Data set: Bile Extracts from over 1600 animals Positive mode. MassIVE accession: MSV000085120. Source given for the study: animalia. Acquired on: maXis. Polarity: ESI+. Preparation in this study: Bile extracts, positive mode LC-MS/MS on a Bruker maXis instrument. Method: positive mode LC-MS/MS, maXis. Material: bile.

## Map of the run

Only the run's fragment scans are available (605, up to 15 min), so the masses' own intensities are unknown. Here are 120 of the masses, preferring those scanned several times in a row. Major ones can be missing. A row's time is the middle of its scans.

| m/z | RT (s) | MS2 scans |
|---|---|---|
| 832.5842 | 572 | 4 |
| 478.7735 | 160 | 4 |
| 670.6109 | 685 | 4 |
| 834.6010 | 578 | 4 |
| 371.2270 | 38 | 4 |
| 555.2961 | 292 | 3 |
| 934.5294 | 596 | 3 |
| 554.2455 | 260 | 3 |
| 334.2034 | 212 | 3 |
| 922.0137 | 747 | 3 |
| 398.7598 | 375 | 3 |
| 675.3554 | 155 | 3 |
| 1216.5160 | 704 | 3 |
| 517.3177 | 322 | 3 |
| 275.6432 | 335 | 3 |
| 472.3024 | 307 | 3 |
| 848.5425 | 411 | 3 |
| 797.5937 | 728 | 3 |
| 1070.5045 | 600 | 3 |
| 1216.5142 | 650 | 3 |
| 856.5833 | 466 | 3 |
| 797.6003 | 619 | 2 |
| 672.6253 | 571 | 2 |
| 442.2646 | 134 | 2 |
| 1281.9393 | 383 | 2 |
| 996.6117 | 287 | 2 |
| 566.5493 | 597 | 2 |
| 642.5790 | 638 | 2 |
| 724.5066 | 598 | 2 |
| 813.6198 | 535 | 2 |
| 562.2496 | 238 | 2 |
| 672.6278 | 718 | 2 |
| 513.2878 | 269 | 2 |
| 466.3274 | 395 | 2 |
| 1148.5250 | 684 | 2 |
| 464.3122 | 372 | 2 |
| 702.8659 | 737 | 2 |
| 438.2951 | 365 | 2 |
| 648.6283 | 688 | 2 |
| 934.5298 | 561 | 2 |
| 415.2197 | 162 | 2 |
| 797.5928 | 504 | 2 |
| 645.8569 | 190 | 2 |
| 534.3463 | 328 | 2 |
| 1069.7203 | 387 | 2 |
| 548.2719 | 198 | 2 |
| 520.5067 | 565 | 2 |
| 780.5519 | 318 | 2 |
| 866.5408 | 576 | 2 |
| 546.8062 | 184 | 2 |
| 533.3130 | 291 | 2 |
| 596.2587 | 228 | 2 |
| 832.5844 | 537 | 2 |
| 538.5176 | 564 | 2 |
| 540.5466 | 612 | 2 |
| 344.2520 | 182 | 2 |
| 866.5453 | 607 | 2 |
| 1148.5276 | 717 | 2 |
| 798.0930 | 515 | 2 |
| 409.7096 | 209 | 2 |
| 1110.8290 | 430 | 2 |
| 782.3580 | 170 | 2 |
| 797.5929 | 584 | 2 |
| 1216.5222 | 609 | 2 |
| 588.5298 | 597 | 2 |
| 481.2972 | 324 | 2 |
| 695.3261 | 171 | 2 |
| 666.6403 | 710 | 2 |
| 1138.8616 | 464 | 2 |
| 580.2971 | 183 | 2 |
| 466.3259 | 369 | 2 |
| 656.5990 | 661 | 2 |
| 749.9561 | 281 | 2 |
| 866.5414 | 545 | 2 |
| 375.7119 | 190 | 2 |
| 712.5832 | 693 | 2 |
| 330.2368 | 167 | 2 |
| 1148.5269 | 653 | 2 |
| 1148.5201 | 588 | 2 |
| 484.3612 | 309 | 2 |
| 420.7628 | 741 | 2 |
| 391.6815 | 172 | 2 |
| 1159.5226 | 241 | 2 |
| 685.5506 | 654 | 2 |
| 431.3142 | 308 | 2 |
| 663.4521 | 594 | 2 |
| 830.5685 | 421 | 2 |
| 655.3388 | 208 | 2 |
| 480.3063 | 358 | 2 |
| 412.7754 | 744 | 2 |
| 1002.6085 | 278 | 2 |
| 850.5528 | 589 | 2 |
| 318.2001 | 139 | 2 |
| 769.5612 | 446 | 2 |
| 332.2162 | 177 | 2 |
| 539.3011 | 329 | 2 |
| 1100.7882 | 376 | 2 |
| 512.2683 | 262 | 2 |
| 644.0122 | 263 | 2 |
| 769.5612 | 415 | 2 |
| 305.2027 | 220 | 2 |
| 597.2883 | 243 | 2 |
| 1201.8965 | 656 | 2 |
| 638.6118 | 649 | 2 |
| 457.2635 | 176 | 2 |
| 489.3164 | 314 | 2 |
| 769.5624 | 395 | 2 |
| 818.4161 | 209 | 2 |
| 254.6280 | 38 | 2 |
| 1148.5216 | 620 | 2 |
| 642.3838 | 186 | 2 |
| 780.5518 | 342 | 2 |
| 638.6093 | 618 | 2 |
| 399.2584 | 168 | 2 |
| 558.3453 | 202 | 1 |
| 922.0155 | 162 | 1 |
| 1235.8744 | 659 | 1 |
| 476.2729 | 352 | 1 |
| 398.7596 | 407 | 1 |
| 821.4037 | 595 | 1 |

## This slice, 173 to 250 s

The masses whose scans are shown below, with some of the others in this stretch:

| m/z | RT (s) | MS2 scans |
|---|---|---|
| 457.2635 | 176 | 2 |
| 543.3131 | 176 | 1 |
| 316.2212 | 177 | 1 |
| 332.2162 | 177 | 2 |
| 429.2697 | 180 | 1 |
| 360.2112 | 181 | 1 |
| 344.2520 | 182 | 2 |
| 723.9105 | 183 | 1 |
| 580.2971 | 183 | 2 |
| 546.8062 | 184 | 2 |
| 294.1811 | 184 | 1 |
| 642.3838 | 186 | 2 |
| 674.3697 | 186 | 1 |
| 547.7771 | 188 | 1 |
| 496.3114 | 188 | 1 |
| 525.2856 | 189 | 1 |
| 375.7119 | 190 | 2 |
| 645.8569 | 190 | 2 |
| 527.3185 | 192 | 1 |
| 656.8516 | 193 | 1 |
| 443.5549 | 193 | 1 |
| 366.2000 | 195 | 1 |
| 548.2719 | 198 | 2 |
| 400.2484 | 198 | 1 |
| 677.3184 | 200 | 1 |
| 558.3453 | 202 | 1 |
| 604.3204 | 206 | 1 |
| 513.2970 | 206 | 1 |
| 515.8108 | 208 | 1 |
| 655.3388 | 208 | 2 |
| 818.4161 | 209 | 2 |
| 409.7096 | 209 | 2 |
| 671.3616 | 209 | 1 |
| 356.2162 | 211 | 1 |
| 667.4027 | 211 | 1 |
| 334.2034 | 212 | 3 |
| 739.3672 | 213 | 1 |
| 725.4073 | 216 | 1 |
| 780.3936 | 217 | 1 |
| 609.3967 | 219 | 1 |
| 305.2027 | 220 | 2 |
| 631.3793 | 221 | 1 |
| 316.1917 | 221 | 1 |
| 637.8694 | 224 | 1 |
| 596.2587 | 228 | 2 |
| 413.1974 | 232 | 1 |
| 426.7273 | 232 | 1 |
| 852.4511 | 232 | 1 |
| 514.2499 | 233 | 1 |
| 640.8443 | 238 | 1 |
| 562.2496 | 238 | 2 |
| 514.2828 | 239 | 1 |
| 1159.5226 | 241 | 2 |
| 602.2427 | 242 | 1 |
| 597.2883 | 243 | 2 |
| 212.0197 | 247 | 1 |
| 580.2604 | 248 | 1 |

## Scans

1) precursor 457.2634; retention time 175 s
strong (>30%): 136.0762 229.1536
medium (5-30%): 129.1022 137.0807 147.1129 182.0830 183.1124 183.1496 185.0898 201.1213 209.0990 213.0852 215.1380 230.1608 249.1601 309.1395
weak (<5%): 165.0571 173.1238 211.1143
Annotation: C21H37N4O7+; most likely C21H36N4O7 as [M+H]+. No structure assigned. Class: Polypeptides.
Peak formulas, by exact mass: 129.1022 = C6H13N2O+; 136.0762 = C8H10NO+; 147.1129 = C6H15N2O2+; 183.1124 = C9H15N2O2+; 183.1496 = C10H19N2O+; 213.0852 = C9H13N2O4+; 215.1380 = C10H19N2O3+; 229.1536 = C11H21N2O3+; 249.1601 = C14H21N2O2+; 309.1395 = C10H21N4O7+ (loss of C11H16)

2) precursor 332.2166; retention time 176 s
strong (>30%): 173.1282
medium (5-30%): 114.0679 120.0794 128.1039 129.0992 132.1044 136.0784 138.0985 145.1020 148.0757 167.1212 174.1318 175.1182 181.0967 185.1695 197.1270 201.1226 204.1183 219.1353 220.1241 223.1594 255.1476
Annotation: Ion formula probably C15H30N3O5+.
Candidates for C15H29N3O5 [M+H]+, with the chance of each: Thr-Val-Leu, CC(C)CC(NC(=O)C(NC(=O)C(N)C(C)O)C(C)C)C(=O)O, p=0.15; Ser-Leu-Leu, CC(C)CC(NC(=O)C(CC(C)C)NC(=O)C(N)CO)C(=O)O, p=0.09; Ser-Ile-Ile, CCC(C)C(NC(=O)C(NC(=O)C(N)CO)C(C)CC)C(=O)O, p=0.07; Ser-Ile-Leu, CCC(C)C(NC(=O)C(N)CO)C(=O)NC(CC(C)C)C(=O)O, p=0.03; none of these, p=0.66
Peak formulas, by exact mass: 120.0794 = C8H10N+; 145.1020 = C11H13+; 148.0757 = C9H10NO+; 173.1282 = C8H17N2O2+ (loss of C7H13NO3); 181.0967 = C9H13N2O2+; 197.1270 = C10H17N2O2+ (loss of C5H13NO3); 201.1226 = C9H17N2O3+ (loss of C6H13NO2); 219.1353 = C12H17N3O+•

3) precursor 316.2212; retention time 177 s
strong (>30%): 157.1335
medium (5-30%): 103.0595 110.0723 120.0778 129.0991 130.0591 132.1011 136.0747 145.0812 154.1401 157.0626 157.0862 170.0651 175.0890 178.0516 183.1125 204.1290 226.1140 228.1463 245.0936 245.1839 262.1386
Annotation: Fragments with one fitting formula: 157.0862 C8H13O3+. Tentative formulas, best first: C15H30N3O4+, score 0.09.

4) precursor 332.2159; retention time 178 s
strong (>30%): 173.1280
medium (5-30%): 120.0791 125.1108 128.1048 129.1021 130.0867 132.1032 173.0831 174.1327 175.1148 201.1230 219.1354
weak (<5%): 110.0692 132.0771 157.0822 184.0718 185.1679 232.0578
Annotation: C15H30N3O5+; most likely C15H29N3O5 as [M+H]+. No structure assigned.
Candidates for C15H29N3O5 [M+H]+, with the chance of each: Thr-Val-Leu, CC(C)CC(NC(=O)C(NC(=O)C(N)C(C)O)C(C)C)C(=O)O, p=0.16; Ser-Leu-Leu, CC(C)CC(NC(=O)C(CC(C)C)NC(=O)C(N)CO)C(=O)O, p=0.15; Ser-Ile-Ile, CCC(C)C(NC(=O)C(NC(=O)C(N)CO)C(C)CC)C(=O)O, p=0.08; Ser-Leu-Ile, CCC(C)C(NC(=O)C(CC(C)C)NC(=O)C(N)CO)C(=O)O, p=0.06; Ser-Ile-Leu, CCC(C)C(NC(=O)C(N)CO)C(=O)NC(CC(C)C)C(=O)O, p=0.05; none of these, p=0.50
Peak formulas, by exact mass: 129.1021 = C6H13N2O+; 130.0867 = C6H12NO2+; 132.0771 = C4H10N3O2+; 173.1280 = C8H17N2O2+ (loss of C7H13NO3); 201.1230 = C9H17N2O3+ (loss of C6H13NO2); 219.1354 = C12H17N3O+•

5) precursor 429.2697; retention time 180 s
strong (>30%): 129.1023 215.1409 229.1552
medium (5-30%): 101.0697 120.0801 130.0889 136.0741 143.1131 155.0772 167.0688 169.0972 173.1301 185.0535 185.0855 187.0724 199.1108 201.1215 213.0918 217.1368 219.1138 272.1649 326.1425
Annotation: Fragments with one fitting formula: 120.0801 C8H10N+, 101.0697 C4H9N2O+. Possible markers: 120.0801 (phenylalanine immonium).

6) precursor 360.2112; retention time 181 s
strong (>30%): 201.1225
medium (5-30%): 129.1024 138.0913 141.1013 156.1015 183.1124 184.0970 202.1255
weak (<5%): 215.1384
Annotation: C16H30N3O6+; most likely C16H29N3O6 as [M+H]+. No structure assigned. Class: Polypeptides.
Candidates for C16H29N3O6 [M+H]+, with the chance of each: Asp-Ile-Ile, CCC(C)C(NC(=O)C(NC(=O)C(N)CC(=O)O)C(C)CC)C(=O)O, p=0.11; Asp-Leu-Ile, CCC(C)C(NC(=O)C(CC(C)C)NC(=O)C(N)CC(=O)O)C(=O)O, p=0.08; Asp-Leu-Leu, CC(C)CC(NC(=O)C(CC(C)C)NC(=O)C(N)CC(=O)O)C(=O)O, p=0.07; Asp-Ile-Leu, CCC(C)C(NC(=O)C(N)CC(=O)O)C(=O)NC(CC(C)C)C(=O)O, p=0.07; none of these, p=0.67
Peak formulas, by exact mass: 129.1024 = C6H13N2O+; 138.0913 = C8H12NO+; 141.1013 = C7H13N2O+; 156.1015 = C8H14NO2+; 183.1124 = C9H15N2O2+ (loss of C7H15NO4); 184.0970 = C9H14NO3+ (loss of C7H16N2O3); 201.1225 = C9H17N2O3+ (loss of C7H13NO3); 215.1384 = C10H19N2O3+ (loss of C6H11NO3)

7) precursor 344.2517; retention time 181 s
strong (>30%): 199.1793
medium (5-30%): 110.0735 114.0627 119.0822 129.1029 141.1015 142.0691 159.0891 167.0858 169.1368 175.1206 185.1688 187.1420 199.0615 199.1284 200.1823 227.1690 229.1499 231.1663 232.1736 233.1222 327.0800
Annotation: Ion formula probably C17H34N3O4+.
Candidates for C17H33N3O4 [M+H]+, with the chance of each: Leu-Leu-Val, CC(C)CC(N)C(=O)NC(CC(C)C)C(=O)NC(C(=O)O)C(C)C, p=0.21; Leu-Val-Leu, CC(C)CC(N)C(=O)NC(C(=O)NC(CC(C)C)C(=O)O)C(C)C, p=0.03; none of these, p=0.76
Peak formulas, by exact mass: 119.0822 = C4H11N2O2+; 129.1029 = C6H13N2O+; 141.1015 = C7H13N2O+; 167.0858 = C13H11+; 199.1793 = C11H23N2O+ (loss of C6H11NO3)

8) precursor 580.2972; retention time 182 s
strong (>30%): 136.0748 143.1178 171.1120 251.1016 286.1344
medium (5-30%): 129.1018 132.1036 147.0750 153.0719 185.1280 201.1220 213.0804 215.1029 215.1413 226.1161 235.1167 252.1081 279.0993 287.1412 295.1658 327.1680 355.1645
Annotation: Fragments with one fitting formula: 147.0750 C5H11N2O3+.

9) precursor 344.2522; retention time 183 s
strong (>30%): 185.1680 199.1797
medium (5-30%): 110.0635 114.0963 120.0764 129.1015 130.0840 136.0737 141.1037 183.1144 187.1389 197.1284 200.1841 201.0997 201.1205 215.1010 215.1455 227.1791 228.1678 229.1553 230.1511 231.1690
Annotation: C17H34N3O4+; most likely C17H33N3O4 as [M+H]+. No structure assigned.
Candidates for C17H33N3O4 [M+H]+, with the chance of each: Leu-Val-Leu, CC(C)CC(N)C(=O)NC(C(=O)NC(CC(C)C)C(=O)O)C(C)C, p=0.05; Leu-Leu-Val, CC(C)CC(N)C(=O)NC(CC(C)C)C(=O)NC(C(=O)O)C(C)C, p=0.05; Ile-Ile-Val, CCC(C)C(N)C(=O)NC(C(=O)NC(C(=O)O)C(C)C)C(C)CC, p=0.03; Ile-Leu-Val, CCC(C)C(N)C(=O)NC(CC(C)C)C(=O)NC(C(=O)O)C(C)C, p=0.03; none of these, p=0.84
Peak formulas, by exact mass: 120.0764 = C3H10N3O2+; 129.1015 = C6H13N2O+; 197.1284 = C10H17N2O2+ (loss of C7H17NO2); 199.1797 = C11H23N2O+ (loss of C6H11NO3); 215.1010 = C9H15N2O4+ (loss of C8H19N); 229.1553 = C11H21N2O3+ (loss of C6H13NO); 231.1690 = C11H23N2O3+ (loss of C6H11NO)

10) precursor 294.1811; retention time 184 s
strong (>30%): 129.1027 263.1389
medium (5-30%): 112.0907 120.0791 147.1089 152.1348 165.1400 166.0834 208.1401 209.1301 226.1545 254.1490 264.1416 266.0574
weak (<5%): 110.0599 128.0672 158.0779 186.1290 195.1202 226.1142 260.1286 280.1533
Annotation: Ion formula probably C15H24N3O3+.
Peak formulas, by exact mass: 110.0599 = C6H8NO+ (loss of C9H16N2O2); 129.1027 = C6H13N2O+ (loss of C9H11NO2); 226.1545 = C11H20N3O2+ (loss of C4H4O); 254.1490 = C12H20N3O3+ (loss of C3H4); 263.1389 = C14H19N2O3+ (loss of CH5N)

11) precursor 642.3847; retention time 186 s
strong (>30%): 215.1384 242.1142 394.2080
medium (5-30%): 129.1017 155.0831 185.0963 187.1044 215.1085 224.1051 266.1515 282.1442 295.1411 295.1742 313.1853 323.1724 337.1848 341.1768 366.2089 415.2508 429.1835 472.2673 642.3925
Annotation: Unassigned.

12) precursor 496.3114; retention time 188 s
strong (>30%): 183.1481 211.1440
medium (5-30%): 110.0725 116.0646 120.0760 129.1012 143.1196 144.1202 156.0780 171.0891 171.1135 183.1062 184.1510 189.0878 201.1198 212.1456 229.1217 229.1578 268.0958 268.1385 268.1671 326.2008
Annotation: Ion formula probably C24H42N5O6+.
Peak formulas, by exact mass: 120.0760 = C3H10N3O2+; 129.1012 = C6H13N2O+; 171.1135 = C8H15N2O2+; 183.1481 = C10H19N2O+; 189.0878 = C7H13N2O4+; 211.1440 = C11H19N2O2+; 229.1217 = C15H17O2+; 229.1578 = C16H21O+; 268.0958 = C16H14NO3+; 268.1385 = C11H18N5O3+; 326.2008 = C11H28N5O6+ (loss of C13H14)

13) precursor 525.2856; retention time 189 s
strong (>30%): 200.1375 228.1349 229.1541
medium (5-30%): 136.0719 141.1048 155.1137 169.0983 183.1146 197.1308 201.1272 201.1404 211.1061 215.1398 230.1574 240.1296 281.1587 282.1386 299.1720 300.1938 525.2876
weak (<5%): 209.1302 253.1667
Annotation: [M+Na]+ of C22H46O12, probably undecaethylene glycol, OCCOCCOCCOCCOCCOCCOCCOCCOCCOCCOCCO. Another ion of the same compound would help confirm this.
Peak formulas, by exact mass: 201.1272 = C14H17O+; 281.1587 = C12H25O7+ from *OCCOCCOCCOCCOCCOCCO; 525.2876 = precursor

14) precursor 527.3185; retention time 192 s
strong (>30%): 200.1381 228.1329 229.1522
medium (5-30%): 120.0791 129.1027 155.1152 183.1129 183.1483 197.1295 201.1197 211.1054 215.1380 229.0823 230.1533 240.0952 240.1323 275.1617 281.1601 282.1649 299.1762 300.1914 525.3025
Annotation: C24H43N6O7+; most likely C24H42N6O7 as [M+H]+. No structure assigned. This scan alone may not settle the call.
Peak formulas, by exact mass: 129.1027 = C6H13N2O+; 183.1129 = C9H15N2O2+; 183.1483 = C10H19N2O+; 197.1295 = C10H17N2O2+; 200.1381 = C9H18N3O2+; 215.1380 = C10H19N2O3+; 228.1329 = C10H18N3O3+; 282.1649 = C10H24N3O6+; 300.1914 = C14H26N3O4+

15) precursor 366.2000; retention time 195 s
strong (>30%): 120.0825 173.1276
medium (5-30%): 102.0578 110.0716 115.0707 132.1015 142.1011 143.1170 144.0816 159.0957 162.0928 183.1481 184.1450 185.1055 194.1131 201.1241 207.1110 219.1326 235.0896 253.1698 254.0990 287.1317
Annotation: Ion formula probably C18H28N3O5+.

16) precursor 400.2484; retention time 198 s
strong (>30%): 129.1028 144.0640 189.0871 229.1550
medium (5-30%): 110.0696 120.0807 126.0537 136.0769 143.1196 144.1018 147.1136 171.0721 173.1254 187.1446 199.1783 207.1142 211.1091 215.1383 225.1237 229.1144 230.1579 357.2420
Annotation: Precursor loses HNCO to 357.2420. Fragments with one fitting formula: 129.1028 C6H13N2O+, 120.0807 C8H10N+. Possible markers: 120.0807 (phenylalanine immonium).

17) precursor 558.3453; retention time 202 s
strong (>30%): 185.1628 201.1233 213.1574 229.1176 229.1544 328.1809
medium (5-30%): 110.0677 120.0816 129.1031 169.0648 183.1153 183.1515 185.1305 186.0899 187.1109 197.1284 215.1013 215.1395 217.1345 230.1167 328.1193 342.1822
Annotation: Fragments with one fitting formula: 129.1031 C6H13N2O+, 120.0816 C8H10N+. Possible markers: 120.0816 (phenylalanine immonium).

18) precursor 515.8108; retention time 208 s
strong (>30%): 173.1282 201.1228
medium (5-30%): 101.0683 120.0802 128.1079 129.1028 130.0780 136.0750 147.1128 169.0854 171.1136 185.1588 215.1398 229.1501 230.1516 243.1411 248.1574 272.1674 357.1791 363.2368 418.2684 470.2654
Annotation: Fragments with one fitting formula: 129.1028 C6H13N2O+, 128.1079 C7H14NO+, 120.0802 C8H10N+.

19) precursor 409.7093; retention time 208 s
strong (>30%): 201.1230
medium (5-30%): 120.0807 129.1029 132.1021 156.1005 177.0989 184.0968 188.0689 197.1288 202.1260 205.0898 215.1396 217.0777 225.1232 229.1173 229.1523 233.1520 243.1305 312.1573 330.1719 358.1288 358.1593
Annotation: Fragments with one fitting formula: 129.1029 C6H13N2O+, 120.0807 C8H10N+. Possible markers: 120.0807 (phenylalanine immonium).

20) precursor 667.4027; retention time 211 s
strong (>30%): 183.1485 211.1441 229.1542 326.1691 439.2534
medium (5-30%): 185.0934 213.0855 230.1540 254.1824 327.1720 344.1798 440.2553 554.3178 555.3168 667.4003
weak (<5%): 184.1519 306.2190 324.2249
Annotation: C32H55N6O9+; most likely C32H54N6O9 as [M+H]+. No structure assigned.
Peak formulas, by exact mass: 183.1485 = C10H19N2O+; 211.1441 = C11H19N2O2+; 213.0855 = C9H13N2O4+; 229.1542 = C11H21N2O3+; 230.1540 = C15H20NO+; 254.1824 = C8H24N5O4+; 326.1691 = C15H24N3O5+; 344.1798 = C15H26N3O6+; 555.3168 = C30H43N4O6+; 667.4003 = precursor

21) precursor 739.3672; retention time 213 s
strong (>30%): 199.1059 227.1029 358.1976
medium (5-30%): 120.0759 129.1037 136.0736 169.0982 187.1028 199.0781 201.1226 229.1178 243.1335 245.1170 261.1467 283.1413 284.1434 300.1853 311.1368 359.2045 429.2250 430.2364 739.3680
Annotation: C37H51N6O10+; most likely C37H50N6O10 as [M+H]+. No structure assigned. Class: Polypeptides.
Peak formulas, by exact mass: 120.0759 = C3H10N3O2+; 201.1226 = C9H17N2O3+; 245.1170 = C15H17O3+; 300.1853 = C9H26N5O6+; 358.1976 = C16H28N3O6+; 739.3680 = precursor

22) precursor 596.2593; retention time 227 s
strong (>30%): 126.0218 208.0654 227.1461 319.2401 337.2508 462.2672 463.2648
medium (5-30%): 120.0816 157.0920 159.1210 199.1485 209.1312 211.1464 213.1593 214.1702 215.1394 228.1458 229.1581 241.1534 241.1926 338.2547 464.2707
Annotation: [M+H]+ of C26H45NO10S2; a weak lead is 3-Sulfocholyltaurine, CC(CCC(=O)NCCS(=O)(=O)O)C1CCC2C3C(O)CC4CC(OS(=O)(=O)O)CCC4(C)C3CC(O)C12C or something close to it. Class: Steroids and steroid derivatives.
Candidates for C26H45NO10S2 [M+H]+, with the chance of each: 3-Sulfocholyltaurine, CC(CCC(=O)NCCS(=O)(=O)O)C1CCC2C3C(O)CC4CC(OS(=O)(=O)O)CCC4(C)C3CC(O)C12C, p=0.40; CC(CCC(=O)NCCS(=O)(=O)O)C1CCC2C3C(OS(=O)(=O)O)CC4CC(O)CCC4(C)C3CC(O)C12C, p=0.13; CC(CCC(=O)NCCS(=O)(=O)O)C1CCC2C3C(OS(=O)(=O)O)C(O)C4CC(O)CCC4(C)C3CCC12C, p=0.06; none of these, p=0.41
Peak formulas, by exact mass: 120.0816 = C8H10N+; 126.0218 = C2H8NO3S+; 159.1210 = C9H19S+; 199.1485 = C15H19+; 209.1312 = C16H17+; 211.1464 = C16H19+; 227.1461 = C13H23OS+; 229.1581 = C16H21O+; 319.2401 = C24H31+; 337.2508 = C24H33O+

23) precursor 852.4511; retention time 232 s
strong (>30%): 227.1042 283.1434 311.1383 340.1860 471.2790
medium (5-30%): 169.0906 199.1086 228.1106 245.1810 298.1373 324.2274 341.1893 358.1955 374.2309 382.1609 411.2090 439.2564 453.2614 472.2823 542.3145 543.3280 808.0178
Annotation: Ion formula probably C43H62N7O11+.
Peak formulas, by exact mass: 199.1086 = C9H15N2O3+; 227.1042 = C11H11N6+; 283.1434 = C17H19N2O2+; 311.1383 = C18H19N2O3+; 324.2274 = C17H30N3O3+

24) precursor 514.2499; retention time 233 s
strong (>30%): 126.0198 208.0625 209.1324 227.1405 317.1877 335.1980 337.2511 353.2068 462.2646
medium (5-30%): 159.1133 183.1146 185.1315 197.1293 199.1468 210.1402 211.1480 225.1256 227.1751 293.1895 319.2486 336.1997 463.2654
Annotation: No confident match or formula.

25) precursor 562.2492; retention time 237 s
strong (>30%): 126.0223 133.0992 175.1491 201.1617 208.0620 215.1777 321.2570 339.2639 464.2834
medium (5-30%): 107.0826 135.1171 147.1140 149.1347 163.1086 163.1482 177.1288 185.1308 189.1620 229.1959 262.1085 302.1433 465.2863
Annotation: Ion formula C26H44NO8S2+; adduct and structure open. Class: Steroids and steroid derivatives.
Peak formulas, by exact mass: 126.0223 = C2H8NO3S+; 135.1171 = C10H15+; 163.1482 = C12H19+; 175.1491 = C13H19+; 185.1308 = C14H17+; 189.1620 = C14H21+; 208.0620 = C7H14NO4S+; 215.1777 = C16H23+; 229.1959 = C17H25+; 302.1433 = C14H24NO4S+; 321.2570 = C24H33+; 464.2834 = C26H42NO4S+ (loss of H2O4S)

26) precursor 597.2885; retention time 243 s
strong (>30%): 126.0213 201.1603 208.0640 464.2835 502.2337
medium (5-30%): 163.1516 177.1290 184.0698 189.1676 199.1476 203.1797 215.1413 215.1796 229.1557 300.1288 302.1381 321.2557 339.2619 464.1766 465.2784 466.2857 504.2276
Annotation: [M+NH4]+ of C26H45NO9S2; a weak lead is Taurochenodeoxycholic acid 3-sulfate, CC(CCC(=O)NCCS(=O)(=O)O)C1CCC2C3C(O)CC4CC(OS(=O)(=O)O)CCC4(C)C3CCC12C or something close to it.
Candidates for C26H45NO9S2 [M+NH4]+, with the chance of each: Taurochenodeoxycholic acid 3-sulfate, CC(CCC(=O)NCCS(=O)(=O)O)C1CCC2C3C(O)CC4CC(OS(=O)(=O)O)CCC4(C)C3CCC12C, p=0.47; none of these, p=0.53
Peak formulas, by exact mass: 126.0213 = C2H8NO3S+; 189.1676 = C11H25S+; 199.1476 = C15H19+; 201.1603 = C10H21N2O2+; 203.1797 = C15H23+; 208.0640 = C7H14NO4S+; 215.1413 = C15H19O+; 215.1796 = C16H23+; 229.1557 = C11H21N2O3+; 302.1381 = C17H20NO4+; 339.2619 = C19H35N2O3+; 464.1766 = C20H34NO7S2+ (loss of C6H15NO2)

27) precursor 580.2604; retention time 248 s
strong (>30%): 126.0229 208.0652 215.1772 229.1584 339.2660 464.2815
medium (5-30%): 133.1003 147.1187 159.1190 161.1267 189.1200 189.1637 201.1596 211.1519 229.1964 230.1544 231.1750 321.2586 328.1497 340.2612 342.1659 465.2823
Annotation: Comes out with scan 26, and the two masses fit one molecule, C26H45NO9S2, as [M+NH4]+ there and [M+H]+ here. Without that clue: [M+H]+ of C26H45NO9S2; probably taurodeoxycholic acid 3-sulfate, CC(CCC(=O)NCCS(=O)(=O)O)C1CCC2C3CCC4CC(OS(=O)(=O)O)CCC4(C)C3CC(O)C12C or a near isomer. Class: Steroids and steroid derivatives.
Candidates for C26H45NO9S2 [M+H]+, with the chance of each: taurodeoxycholic acid 3-sulfate, CC(CCC(=O)NCCS(=O)(=O)O)C1CCC2C3CCC4CC(OS(=O)(=O)O)CCC4(C)C3CC(O)C12C, p=0.39; Taurochenodeoxycholic acid 3-sulfate, CC(CCC(=O)NCCS(=O)(=O)O)C1CCC2C3C(O)CC4CC(OS(=O)(=O)O)CCC4(C)C3CCC12C, p=0.09; none of these, p=0.52
Peak formulas, by exact mass: 133.1003 = C10H13+; 147.1187 = C8H19S+; 159.1190 = C9H19S+; 189.1637 = C14H21+; 211.1519 = C13H23S+; 229.1584 = C16H21O+; 229.1964 = C14H29S+; 230.1544 = C15H20NO+; 231.1750 = C16H23O+; 339.2660 = C24H35O+; 340.2612 = C23H34NO+; 464.2815 = C22H42NO9+ (loss of C4H4S2)

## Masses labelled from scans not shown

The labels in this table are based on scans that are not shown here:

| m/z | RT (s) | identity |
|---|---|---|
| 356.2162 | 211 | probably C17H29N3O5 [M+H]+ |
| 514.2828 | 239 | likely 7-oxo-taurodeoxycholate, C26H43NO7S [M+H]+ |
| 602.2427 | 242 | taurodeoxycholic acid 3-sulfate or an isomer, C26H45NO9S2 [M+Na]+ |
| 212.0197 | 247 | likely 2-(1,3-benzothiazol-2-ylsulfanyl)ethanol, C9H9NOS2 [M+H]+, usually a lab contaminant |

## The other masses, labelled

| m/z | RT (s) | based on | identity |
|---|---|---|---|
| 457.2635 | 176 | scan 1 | probably C21H36N4O7 [M+H]+ |
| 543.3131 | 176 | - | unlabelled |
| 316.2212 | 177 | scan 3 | unlabelled |
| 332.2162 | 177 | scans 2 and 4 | probably C15H29N3O5 [M+H]+ |
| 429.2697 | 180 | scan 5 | unlabelled |
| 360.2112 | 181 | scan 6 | probably C16H29N3O6 [M+H]+ |
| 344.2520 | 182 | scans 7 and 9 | probably C17H33N3O4 [M+H]+ |
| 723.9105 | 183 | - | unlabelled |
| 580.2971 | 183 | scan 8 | unlabelled |
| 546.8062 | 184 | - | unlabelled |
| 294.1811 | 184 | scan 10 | tentatively C15H24N3O3+ |
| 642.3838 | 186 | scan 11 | unlabelled |
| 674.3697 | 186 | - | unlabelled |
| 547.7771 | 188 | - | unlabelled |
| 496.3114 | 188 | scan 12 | tentatively C24H42N5O6+ |
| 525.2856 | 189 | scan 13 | likely undecaethylene glycol, C22H46O12 [M+Na]+, usually a lab contaminant |
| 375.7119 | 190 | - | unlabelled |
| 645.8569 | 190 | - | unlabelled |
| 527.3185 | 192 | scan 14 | probably C24H42N6O7 [M+H]+ |
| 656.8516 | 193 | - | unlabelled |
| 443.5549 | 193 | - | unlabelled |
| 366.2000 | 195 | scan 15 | tentatively C18H28N3O5+ |
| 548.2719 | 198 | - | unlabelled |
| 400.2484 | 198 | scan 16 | unlabelled |
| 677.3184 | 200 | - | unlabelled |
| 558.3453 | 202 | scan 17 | unlabelled |
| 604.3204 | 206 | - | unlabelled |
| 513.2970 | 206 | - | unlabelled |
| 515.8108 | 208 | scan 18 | unlabelled |
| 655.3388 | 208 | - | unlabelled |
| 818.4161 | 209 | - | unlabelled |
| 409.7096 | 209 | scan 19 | unlabelled |
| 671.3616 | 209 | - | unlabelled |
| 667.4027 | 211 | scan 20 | probably C32H54N6O9 [M+H]+ |
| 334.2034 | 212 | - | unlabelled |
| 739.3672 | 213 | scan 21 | probably C37H50N6O10 [M+H]+ |
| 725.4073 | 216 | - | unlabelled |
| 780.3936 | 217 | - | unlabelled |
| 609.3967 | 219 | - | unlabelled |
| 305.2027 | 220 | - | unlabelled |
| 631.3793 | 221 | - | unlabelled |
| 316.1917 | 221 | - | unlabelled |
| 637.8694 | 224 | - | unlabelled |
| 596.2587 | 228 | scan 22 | tentatively 3-Sulfocholyltaurine or an isomer, C26H45NO10S2 [M+H]+ |
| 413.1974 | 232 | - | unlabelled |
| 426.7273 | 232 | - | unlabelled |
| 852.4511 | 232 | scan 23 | tentatively C43H62N7O11+ |
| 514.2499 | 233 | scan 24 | unlabelled |
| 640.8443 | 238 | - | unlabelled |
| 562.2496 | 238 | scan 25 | C26H44NO8S2+ |
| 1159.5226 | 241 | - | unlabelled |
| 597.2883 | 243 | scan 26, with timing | tentatively Taurochenodeoxycholic acid 3-sulfate or an isomer, C26H45NO9S2 [M+NH4]+, though it may just be [M+NH4]+ of the molecule that gives 580.2604 (likely taurodeoxycholic acid 3-sulfate or an isomer) |
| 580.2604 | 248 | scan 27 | likely taurodeoxycholic acid 3-sulfate or an isomer, C26H45NO9S2 [M+H]+ |